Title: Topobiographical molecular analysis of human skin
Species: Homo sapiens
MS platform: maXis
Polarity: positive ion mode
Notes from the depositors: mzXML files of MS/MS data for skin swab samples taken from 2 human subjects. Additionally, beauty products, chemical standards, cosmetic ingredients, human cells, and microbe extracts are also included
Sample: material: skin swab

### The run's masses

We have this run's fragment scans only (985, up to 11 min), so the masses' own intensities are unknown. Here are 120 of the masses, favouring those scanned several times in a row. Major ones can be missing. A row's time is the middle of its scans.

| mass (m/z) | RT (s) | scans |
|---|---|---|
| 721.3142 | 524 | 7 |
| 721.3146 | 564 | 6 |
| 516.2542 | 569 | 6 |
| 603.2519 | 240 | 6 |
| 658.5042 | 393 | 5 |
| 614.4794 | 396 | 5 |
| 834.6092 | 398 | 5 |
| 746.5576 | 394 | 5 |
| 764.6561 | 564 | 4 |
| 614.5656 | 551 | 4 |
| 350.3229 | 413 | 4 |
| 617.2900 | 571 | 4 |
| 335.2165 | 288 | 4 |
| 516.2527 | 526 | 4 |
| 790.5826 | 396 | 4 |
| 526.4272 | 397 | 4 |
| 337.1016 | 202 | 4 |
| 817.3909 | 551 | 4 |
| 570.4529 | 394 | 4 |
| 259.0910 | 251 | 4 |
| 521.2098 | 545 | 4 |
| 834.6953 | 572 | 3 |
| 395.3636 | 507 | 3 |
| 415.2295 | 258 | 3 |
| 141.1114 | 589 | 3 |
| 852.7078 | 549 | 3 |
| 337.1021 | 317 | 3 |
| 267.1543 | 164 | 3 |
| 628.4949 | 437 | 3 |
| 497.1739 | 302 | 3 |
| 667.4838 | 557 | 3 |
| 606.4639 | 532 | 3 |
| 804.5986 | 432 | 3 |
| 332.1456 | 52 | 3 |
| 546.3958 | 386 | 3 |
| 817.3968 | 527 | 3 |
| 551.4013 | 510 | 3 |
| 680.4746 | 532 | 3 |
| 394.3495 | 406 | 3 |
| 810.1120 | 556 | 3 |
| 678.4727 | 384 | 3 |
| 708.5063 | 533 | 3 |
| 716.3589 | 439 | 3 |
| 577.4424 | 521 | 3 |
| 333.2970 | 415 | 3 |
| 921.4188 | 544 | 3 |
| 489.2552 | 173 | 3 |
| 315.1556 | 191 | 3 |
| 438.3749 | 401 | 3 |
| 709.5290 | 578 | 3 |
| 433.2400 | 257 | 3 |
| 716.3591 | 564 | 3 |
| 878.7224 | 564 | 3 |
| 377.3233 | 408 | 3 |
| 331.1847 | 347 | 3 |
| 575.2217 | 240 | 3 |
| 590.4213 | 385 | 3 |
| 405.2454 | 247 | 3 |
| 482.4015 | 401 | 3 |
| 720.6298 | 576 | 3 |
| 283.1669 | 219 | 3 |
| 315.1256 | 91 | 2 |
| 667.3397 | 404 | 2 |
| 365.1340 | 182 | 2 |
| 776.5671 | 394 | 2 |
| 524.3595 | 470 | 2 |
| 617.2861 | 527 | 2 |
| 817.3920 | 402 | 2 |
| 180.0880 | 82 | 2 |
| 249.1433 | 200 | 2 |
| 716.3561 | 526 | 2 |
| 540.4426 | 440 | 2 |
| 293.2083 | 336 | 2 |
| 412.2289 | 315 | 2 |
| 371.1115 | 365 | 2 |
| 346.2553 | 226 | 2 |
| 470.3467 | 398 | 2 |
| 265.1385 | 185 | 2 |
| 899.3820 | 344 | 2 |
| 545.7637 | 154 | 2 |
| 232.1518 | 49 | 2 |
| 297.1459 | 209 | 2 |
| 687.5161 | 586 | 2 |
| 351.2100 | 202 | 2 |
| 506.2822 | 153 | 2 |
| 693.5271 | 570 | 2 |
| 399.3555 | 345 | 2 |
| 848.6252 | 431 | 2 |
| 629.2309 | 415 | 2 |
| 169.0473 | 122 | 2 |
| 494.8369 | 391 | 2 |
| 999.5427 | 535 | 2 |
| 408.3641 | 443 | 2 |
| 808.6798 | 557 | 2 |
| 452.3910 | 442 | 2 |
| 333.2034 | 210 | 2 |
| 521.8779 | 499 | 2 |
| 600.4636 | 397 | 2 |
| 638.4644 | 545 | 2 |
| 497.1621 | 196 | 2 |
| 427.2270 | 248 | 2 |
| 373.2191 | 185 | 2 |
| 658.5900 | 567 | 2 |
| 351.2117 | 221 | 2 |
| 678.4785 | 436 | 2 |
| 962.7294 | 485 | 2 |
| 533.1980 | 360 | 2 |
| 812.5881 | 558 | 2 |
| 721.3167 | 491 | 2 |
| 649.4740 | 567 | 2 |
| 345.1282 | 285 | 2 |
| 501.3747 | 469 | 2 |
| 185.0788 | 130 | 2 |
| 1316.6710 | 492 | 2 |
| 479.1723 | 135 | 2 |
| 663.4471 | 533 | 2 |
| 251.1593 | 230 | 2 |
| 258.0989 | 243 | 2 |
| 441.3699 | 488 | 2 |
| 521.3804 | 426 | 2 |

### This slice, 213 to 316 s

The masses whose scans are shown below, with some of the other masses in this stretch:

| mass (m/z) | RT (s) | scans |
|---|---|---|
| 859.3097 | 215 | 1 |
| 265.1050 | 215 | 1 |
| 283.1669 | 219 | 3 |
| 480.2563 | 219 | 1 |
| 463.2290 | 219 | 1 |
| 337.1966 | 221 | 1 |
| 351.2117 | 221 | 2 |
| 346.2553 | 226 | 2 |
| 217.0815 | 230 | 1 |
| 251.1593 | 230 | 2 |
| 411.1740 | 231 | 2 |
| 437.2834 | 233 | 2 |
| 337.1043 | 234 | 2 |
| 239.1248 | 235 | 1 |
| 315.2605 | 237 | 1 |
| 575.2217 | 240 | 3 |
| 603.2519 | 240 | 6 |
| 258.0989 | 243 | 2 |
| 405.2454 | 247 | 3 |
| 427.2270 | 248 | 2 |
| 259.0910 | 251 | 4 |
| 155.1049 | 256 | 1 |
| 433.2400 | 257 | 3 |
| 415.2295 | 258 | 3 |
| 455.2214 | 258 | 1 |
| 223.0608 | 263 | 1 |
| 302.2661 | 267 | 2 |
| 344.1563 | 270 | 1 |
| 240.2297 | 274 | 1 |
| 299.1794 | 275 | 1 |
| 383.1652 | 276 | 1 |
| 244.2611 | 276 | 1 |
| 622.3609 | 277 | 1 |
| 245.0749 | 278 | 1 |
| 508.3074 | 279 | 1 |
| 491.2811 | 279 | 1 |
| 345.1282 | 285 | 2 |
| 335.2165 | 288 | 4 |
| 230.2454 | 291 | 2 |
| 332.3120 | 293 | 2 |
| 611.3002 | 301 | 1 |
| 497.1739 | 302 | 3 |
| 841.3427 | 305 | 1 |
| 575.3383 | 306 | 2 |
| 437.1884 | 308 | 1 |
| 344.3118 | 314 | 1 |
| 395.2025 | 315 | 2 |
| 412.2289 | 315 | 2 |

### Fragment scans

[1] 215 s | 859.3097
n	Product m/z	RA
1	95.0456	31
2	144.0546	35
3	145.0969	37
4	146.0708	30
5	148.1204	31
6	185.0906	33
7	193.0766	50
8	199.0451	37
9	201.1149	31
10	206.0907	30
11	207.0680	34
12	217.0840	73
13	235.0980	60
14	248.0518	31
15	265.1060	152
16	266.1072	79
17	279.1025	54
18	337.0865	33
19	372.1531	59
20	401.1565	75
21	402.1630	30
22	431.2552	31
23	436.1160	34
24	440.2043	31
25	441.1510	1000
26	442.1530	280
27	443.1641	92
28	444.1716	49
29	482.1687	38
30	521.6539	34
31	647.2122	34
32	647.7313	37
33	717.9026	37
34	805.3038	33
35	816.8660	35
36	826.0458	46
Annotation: Ion formula C44H52NaO16+; adduct and structure open. This ion alone may not settle the call.

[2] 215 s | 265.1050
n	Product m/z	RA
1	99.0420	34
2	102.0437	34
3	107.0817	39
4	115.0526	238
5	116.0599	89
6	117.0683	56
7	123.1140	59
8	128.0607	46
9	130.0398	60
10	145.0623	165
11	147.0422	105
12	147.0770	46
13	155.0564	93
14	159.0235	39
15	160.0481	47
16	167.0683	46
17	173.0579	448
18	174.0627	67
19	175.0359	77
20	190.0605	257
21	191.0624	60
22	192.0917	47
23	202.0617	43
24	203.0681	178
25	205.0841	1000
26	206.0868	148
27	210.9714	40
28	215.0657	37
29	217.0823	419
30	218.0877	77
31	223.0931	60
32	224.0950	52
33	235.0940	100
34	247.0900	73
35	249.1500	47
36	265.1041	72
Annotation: Ion formula C14H17O5+; adduct and structure open.
Annotated peaks: 265.1041 C14H17O5+ (precursor); 235.0940 C13H15O4+ (CH2O lost); 223.0931 C12H15O4+ (C2H2O lost); 217.0823 C13H13O3+ (CH4O2 lost); 205.0841 C12H13O3+ (C2H4O2 lost); 203.0681 C12H11O3+ (C2H6O2 lost); 173.0579 C11H9O2+ (C3H8O3 lost); 167.0683 C9H11O3+ (C5H6O2 lost); 147.0422 C9H7O2+; 145.0623 C10H9O+; 117.0683 C9H9+; 115.0526 C9H7+

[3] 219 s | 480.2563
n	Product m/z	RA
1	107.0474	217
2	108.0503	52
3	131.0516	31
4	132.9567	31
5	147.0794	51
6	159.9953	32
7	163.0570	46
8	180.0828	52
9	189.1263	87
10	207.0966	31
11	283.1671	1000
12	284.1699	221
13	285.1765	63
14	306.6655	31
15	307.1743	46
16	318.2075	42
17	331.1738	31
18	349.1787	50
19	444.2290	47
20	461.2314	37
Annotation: Ion C25H38NO8+, likely [M+NH4]+ of C25H34O8; structure open.
Annotated peaks: 349.1787 C23H25O3+; 318.2075 C19H28NO3+; 307.1743 C14H27O7+; 283.1671 C19H23O2+; 189.1263 C13H17O+; 147.0794 C10H11O+; 107.0474 C7H7O+
Ranked candidates for C25H34O8 [M+NH4]+: OCC1OC(OC(CCCCc2ccc(O)cc2)CCc2ccc(O)cc2)C(O)C(O)C1O 0.23; not listed 0.77

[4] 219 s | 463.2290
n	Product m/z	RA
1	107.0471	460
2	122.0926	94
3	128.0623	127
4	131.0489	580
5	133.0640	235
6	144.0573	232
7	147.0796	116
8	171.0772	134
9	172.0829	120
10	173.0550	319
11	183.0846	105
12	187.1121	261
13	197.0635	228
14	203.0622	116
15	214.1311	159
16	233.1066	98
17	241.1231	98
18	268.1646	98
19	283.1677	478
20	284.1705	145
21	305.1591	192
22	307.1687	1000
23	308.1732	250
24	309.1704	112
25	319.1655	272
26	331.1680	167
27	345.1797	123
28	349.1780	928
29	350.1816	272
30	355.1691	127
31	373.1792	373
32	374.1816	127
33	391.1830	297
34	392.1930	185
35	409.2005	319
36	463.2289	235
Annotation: Ion C25H35O8+, likely [M+H]+ of C25H34O8; structure open.
Annotated peaks: 463.2289 C25H35O8+ (precursor); 409.2005 C25H29O5+ (3 H2O lost); 355.1691 C18H27O7+; 349.1780 C23H25O3+; 345.1797 C24H25O2+; 331.1680 C23H23O2+; 319.1655 C22H23O2+; 305.1591 C14H25O7+; 283.1677 C19H23O2+; 241.1231 C16H17O2+; 197.0635 C6H13O7+; 187.1121 C13H15O+; 183.0846 C6H15O6+; 147.0796 C10H11O+; 133.0640 C9H9O+; 131.0489 C9H7O+; 107.0471 C7H7O+
Ranked candidates for C25H34O8 [M+H]+: OCC1OC(OC(CCCCc2ccc(O)cc2)CCc2ccc(O)cc2)C(O)C(O)C1O 0.10; not listed 0.90

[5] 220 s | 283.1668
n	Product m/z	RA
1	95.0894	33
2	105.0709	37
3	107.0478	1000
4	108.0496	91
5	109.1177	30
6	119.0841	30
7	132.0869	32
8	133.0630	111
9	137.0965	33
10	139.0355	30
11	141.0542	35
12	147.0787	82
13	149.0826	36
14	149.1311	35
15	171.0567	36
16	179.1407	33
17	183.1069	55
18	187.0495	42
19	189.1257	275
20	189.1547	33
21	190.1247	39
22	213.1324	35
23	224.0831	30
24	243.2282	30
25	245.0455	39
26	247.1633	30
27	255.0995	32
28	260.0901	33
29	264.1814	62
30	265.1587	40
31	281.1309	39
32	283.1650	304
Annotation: Ion formula C19H23O2+; adduct and structure open.
Annotated peaks: 283.1650 C19H23O2+ (precursor); 265.1587 C19H21O+ (H2O lost); 189.1257 C13H17O+ (C6H6O lost); 147.0787 C10H11O+; 133.0630 C9H9O+; 107.0478 C7H7O+
Ranked candidates for C19H24O3 [M+H-H2O]+: Centrolobol, Oc1ccc(CCCCC(O)CCc2ccc(O)cc2)cc1 0.10; not listed 0.90

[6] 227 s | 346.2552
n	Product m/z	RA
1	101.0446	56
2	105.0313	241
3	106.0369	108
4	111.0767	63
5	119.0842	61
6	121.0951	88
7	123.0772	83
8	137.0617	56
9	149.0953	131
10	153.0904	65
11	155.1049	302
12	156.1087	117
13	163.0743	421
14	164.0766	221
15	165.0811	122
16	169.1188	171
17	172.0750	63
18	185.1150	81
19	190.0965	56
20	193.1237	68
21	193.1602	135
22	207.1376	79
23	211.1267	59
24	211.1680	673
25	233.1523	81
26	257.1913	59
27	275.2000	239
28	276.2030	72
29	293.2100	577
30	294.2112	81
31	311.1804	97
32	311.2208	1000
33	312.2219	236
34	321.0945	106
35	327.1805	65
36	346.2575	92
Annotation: Ion C18H36NO5+, likely [M+NH4]+ of C18H32O5; structure open.
Annotated peaks: 346.2575 C18H36NO5+ (precursor); 311.2208 C18H31O4+ (H2O + NH3 lost); 293.2100 C18H29O3+ (2 H2O + NH3 lost); 275.2000 C18H27O2+; 257.1913 C18H25O+; 233.1523 C15H21O2+; 211.1680 C13H23O2+; 185.1150 C10H17O3+; 163.0743 C10H11O2+; 155.1049 C9H15O2+; 153.0904 C9H13O2+; 149.0953 C10H13O+; 119.0842 C9H11+; 105.0313 C7H5O+

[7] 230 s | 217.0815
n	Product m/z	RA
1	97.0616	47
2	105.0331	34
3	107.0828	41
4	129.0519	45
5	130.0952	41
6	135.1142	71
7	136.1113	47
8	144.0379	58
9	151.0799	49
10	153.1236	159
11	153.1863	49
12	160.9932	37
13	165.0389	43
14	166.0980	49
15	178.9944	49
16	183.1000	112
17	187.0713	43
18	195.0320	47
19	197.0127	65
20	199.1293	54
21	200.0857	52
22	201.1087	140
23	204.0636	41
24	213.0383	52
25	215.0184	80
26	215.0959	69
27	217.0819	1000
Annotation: Ion formula C11H14NaO3+; adduct and structure open. This ion alone may not settle the call.

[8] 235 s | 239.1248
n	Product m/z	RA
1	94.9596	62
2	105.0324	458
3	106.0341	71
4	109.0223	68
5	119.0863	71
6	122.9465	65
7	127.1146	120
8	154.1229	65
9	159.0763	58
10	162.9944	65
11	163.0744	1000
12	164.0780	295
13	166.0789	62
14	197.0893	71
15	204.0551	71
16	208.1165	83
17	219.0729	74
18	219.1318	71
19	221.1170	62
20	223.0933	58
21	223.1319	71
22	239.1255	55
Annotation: Tentative composition C13H19O4+. A better scan would help confirm this.
Annotated peaks: 239.1255 C13H19O4+ (precursor); 223.0933 C12H15O4+ (CH4 lost); 221.1170 C13H17O3+ (H2O lost); 163.0744 C10H11O2+ (C3H8O2 lost); 119.0863 C9H11+; 105.0324 C7H5O+
Ranked candidates for C13H18O4 [M+H]+: 1-(2-hydroxypropoxy)propan-2-yl benzoate, CC(O)COCC(C)OC(=O)c1ccccc1 0.23; 3-(3-hydroxypropoxy)propyl benzoate, O=C(OCCCOCCCO)c1ccccc1 0.08; 2-(2-hydroxypropoxy)propyl benzoate, CC(O)COC(C)COC(=O)c1ccccc1 0.04; 1-(1-hydroxypropan-2-yloxy)propan-2-yl benzoate, CC(CO)OCC(C)OC(=O)c1ccccc1 0.04; not listed 0.61

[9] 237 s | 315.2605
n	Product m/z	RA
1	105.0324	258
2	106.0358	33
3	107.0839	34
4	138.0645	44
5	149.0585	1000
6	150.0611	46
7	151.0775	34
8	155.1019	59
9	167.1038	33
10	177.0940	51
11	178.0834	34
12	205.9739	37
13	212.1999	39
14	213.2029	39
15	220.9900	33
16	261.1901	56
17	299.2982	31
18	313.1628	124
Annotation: Tentative composition C17H35N2O3+. A better scan would help confirm this.
Annotated peaks: 149.0585 C9H9O2+; 105.0324 C7H5O+
Ranked candidates for C17H34N2O3 [M+H]+: 2-[3-(decanoylamino)propyl-dimethylazaniumyl]acetate, CCCCCCCCCC(=O)NCCC[N+](C)(C)CC(=O)[O-] 0.38; not listed 0.62

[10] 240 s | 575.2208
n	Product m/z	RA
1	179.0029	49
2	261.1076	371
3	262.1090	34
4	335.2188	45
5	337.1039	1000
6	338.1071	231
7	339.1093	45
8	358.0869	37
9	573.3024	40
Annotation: Tentative composition C31H36NaO9+.

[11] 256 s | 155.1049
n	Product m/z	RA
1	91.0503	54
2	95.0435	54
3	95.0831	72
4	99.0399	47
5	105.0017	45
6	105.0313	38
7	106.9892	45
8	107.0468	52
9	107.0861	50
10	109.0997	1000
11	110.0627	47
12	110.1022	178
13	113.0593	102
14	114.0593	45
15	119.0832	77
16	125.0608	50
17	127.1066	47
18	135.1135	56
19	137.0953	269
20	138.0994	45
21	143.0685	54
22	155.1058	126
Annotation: Ion C9H15O2+, likely [M+H]+ of C9H14O2; structure open.
Annotated peaks: 155.1058 C9H15O2+ (precursor); 137.0953 C9H13O+ (H2O lost); 125.0608 C7H9O2+ (C2H6 lost); 119.0832 C9H11+ (2 H2O lost); 113.0593 C6H9O2+ (C3H6 lost); 109.0997 C8H13+ (CH2O2 lost); 107.0861 C8H11+ (CH4O2 lost); 107.0468 C7H7O+; 95.0831 C7H11+ (C2H4O2 lost)
Ranked candidates for C9H14O2 [M+H]+: 2-nonen-4-olide, CCCCCC1C=CC(=O)O1 0.43; 2-butan-2-yl-2,3-dihydropyran-6-one, CCC(C)C1CC=CC(=O)O1 0.05; 2-butyl-3-methyl-2H-furan-5-one, CCCCC1OC(=O)C=C1C 0.03; not listed 0.49

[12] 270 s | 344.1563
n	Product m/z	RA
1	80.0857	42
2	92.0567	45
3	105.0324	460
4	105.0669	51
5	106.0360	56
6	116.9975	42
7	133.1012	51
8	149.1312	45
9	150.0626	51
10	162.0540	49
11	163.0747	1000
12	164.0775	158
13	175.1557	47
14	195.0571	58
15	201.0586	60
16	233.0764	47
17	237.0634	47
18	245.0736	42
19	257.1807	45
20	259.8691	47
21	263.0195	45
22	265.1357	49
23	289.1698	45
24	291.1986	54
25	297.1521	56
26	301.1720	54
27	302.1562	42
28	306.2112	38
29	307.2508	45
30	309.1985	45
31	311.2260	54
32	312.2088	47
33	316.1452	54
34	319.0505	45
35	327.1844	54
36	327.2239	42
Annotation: [M+H]+ of C20H22O5; a weak lead is Di(propylene glycol) dibenzoate, CC(COCC(C)OC(=O)c1ccccc1)OC(=O)c1ccccc1 or something close to it. The selected precursor is its M+1 isotope peak.

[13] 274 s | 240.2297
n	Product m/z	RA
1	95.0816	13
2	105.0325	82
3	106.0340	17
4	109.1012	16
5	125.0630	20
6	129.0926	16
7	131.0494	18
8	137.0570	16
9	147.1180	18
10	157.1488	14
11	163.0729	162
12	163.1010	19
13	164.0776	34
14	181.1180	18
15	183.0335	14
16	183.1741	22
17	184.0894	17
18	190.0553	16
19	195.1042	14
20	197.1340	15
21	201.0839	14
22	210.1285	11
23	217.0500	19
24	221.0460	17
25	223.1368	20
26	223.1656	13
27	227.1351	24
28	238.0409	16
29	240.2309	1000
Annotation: Tentative composition C15H30NO+. May be an in-source fragment.

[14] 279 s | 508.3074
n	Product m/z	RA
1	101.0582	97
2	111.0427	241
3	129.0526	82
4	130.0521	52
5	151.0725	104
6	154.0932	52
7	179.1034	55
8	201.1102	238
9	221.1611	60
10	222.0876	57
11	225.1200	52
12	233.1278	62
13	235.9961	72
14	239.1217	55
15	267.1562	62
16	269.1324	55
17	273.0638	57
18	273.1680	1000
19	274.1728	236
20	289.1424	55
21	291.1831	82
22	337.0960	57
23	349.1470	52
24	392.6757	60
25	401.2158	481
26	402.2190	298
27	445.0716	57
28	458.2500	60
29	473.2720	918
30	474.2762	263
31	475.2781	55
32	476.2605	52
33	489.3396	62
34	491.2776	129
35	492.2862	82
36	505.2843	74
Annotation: Ion C24H46NO10+, likely [M+NH4]+ of C24H42O10; structure open.
Annotated peaks: 491.2776 C24H43O10+ (NH3 lost); 473.2720 C24H41O9+ (H2O + NH3 lost); 349.1470 C15H25O9+; 273.1680 C14H25O5+; 269.1324 C21H17+; 267.1562 C15H23O4+; 201.1102 C10H17O4+; 129.0526 C6H9O3+; 111.0427 C6H7O2+; 101.0582 C5H9O2+
Ranked candidates for C24H42O10 [M+NH4]+: O=C(CCCCC(=O)OCCCCOC(=O)CCCCC(=O)OCCCCO)OCCCCO 0.41; not listed 0.59

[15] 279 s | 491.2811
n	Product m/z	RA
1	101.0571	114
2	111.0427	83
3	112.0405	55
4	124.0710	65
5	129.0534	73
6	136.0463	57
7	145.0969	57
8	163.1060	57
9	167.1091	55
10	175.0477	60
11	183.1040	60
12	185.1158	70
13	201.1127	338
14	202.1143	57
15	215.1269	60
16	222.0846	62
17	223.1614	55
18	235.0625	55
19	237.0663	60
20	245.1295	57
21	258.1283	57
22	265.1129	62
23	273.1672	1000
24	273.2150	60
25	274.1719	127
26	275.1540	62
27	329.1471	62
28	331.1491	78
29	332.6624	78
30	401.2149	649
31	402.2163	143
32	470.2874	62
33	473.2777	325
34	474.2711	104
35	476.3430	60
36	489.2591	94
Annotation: Appears at about the same time as scan 14, and together they fit one molecule, C24H42O10, as [M+NH4]+ there and [M+H]+ here. Tentatively O=C(CCCCC(=O)OCCCCOC(=O)CCCCC(=O)OCCCCO)OCCCCO (C24H42O10, [M+H]+). Likely class: Carboxylic acids and derivatives.
Annotated peaks: 401.2149 C20H33O8+ (C4H10O2 lost); 273.1672 C14H25O5+; 245.1295 C19H17+; 215.1269 C11H19O4+; 201.1127 C10H17O4+; 185.1158 C10H17O3+; 129.0534 C6H9O3+; 111.0427 C6H7O2+
Ranked candidates for C24H42O10 [M+H]+: O=C(CCCCC(=O)OCCCCOC(=O)CCCCC(=O)OCCCCO)OCCCCO 0.59; not listed 0.41

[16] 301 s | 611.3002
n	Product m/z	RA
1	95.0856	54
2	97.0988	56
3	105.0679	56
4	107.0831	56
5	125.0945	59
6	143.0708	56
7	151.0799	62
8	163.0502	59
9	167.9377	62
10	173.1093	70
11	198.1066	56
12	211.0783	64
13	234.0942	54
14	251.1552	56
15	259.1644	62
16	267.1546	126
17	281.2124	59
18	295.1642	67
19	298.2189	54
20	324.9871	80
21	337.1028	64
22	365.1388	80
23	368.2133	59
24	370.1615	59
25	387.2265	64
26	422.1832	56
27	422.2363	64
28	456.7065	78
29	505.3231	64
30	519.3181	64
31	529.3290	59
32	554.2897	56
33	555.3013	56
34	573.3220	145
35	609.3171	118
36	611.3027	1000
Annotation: Ion formula C29H48NaO12+; adduct and structure open. This ion alone may not settle the call.

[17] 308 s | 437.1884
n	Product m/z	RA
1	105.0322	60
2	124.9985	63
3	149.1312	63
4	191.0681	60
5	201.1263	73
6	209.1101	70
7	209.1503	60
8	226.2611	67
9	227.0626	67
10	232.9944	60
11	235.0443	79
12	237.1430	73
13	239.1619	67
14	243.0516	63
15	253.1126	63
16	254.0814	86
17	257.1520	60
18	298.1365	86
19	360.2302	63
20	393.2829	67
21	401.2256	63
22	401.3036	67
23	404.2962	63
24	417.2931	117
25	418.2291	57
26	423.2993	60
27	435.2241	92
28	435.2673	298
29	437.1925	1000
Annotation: Tentative composition C24H30NaO6+. This ion alone may not settle the call.

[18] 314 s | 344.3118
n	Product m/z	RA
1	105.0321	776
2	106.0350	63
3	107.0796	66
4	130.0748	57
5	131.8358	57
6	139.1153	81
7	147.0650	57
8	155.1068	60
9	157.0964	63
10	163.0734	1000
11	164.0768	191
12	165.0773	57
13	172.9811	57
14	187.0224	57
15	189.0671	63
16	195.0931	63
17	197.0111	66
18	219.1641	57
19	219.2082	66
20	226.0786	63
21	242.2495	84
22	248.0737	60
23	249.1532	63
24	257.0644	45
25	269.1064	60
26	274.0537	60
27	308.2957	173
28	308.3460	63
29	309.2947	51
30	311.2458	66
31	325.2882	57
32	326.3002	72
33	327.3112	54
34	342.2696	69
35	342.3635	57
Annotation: Tentative composition C20H42NO3+. A better scan would help confirm this. Much of the strong signal is not assigned to this ion.

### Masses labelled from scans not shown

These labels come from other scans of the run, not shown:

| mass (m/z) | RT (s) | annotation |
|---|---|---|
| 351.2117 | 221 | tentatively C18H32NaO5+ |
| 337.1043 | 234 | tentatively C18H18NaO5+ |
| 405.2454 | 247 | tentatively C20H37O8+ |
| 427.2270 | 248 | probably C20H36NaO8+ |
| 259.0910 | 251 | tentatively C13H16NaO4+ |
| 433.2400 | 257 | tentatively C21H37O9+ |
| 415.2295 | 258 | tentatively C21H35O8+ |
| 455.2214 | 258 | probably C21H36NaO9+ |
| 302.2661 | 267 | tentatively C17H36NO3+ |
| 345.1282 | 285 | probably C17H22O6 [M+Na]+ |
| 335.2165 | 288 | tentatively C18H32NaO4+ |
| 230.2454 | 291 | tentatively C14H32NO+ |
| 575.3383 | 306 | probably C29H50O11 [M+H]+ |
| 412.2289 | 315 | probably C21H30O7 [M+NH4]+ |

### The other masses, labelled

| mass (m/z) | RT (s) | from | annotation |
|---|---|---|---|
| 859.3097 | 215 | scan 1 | probably C44H52NaO16+ |
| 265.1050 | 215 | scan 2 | C14H17O5+ |
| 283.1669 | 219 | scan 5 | C19H23O2+ |
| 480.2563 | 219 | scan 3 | probably C25H34O8 [M+NH4]+ |
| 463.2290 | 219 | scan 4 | probably C25H34O8 [M+H]+ |
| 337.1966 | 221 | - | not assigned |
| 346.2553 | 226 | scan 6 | probably C18H32O5 [M+NH4]+ |
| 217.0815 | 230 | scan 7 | probably C11H14NaO3+ |
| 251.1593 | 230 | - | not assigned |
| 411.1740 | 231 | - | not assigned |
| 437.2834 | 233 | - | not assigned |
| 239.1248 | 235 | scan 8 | tentatively C13H19O4+ |
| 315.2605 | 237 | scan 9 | tentatively C17H35N2O3+ |
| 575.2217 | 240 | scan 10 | tentatively C31H36NaO9+ |
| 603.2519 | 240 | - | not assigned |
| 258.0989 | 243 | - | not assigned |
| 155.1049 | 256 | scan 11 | probably C9H14O2 [M+H]+ |
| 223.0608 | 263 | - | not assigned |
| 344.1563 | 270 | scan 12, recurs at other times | perhaps an isotope peak of C20H23O5+ (perhaps background, or a peak's tail) |
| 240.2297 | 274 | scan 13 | tentatively C15H30NO+ |
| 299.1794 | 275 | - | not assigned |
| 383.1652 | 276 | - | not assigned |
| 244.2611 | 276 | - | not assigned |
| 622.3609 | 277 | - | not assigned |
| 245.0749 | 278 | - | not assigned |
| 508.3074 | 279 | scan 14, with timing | probably [M+NH4]+ of the molecule that gives 491.2811 (C24H42O10), usually a lab contaminant |
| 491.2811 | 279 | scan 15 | tentatively O=C(CCCCC(=O)OCCCCOC(=O)CCCCC(=O)OCCCCO)OCCCCO, C24H42O10 [M+H]+, usually a lab contaminant |
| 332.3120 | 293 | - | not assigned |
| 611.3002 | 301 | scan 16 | probably C29H48NaO12+ |
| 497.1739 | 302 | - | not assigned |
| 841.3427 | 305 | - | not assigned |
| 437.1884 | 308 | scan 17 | tentatively C24H30NaO6+ |
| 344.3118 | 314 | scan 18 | tentatively C20H42NO3+ (the spectrum may be mixed) |
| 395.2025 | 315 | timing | probably [M+H]+ of the molecule that gives 412.2289 (C21H30O7) |

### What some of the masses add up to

- At 279 s, 2 masses probably come from one molecule, tentatively O=C(CCCCC(=O)OCCCCOC(=O)CCCCC(=O)OCCCCO)OCCCCO (C24H42O10), usually a lab contaminant: 491.2811 [M+H]+ and 508.3074 [M+NH4]+.
- At 315 s, 2 masses probably come from one molecule, C21H30O7: 412.2289 [M+NH4]+ and 395.2025 [M+H]+.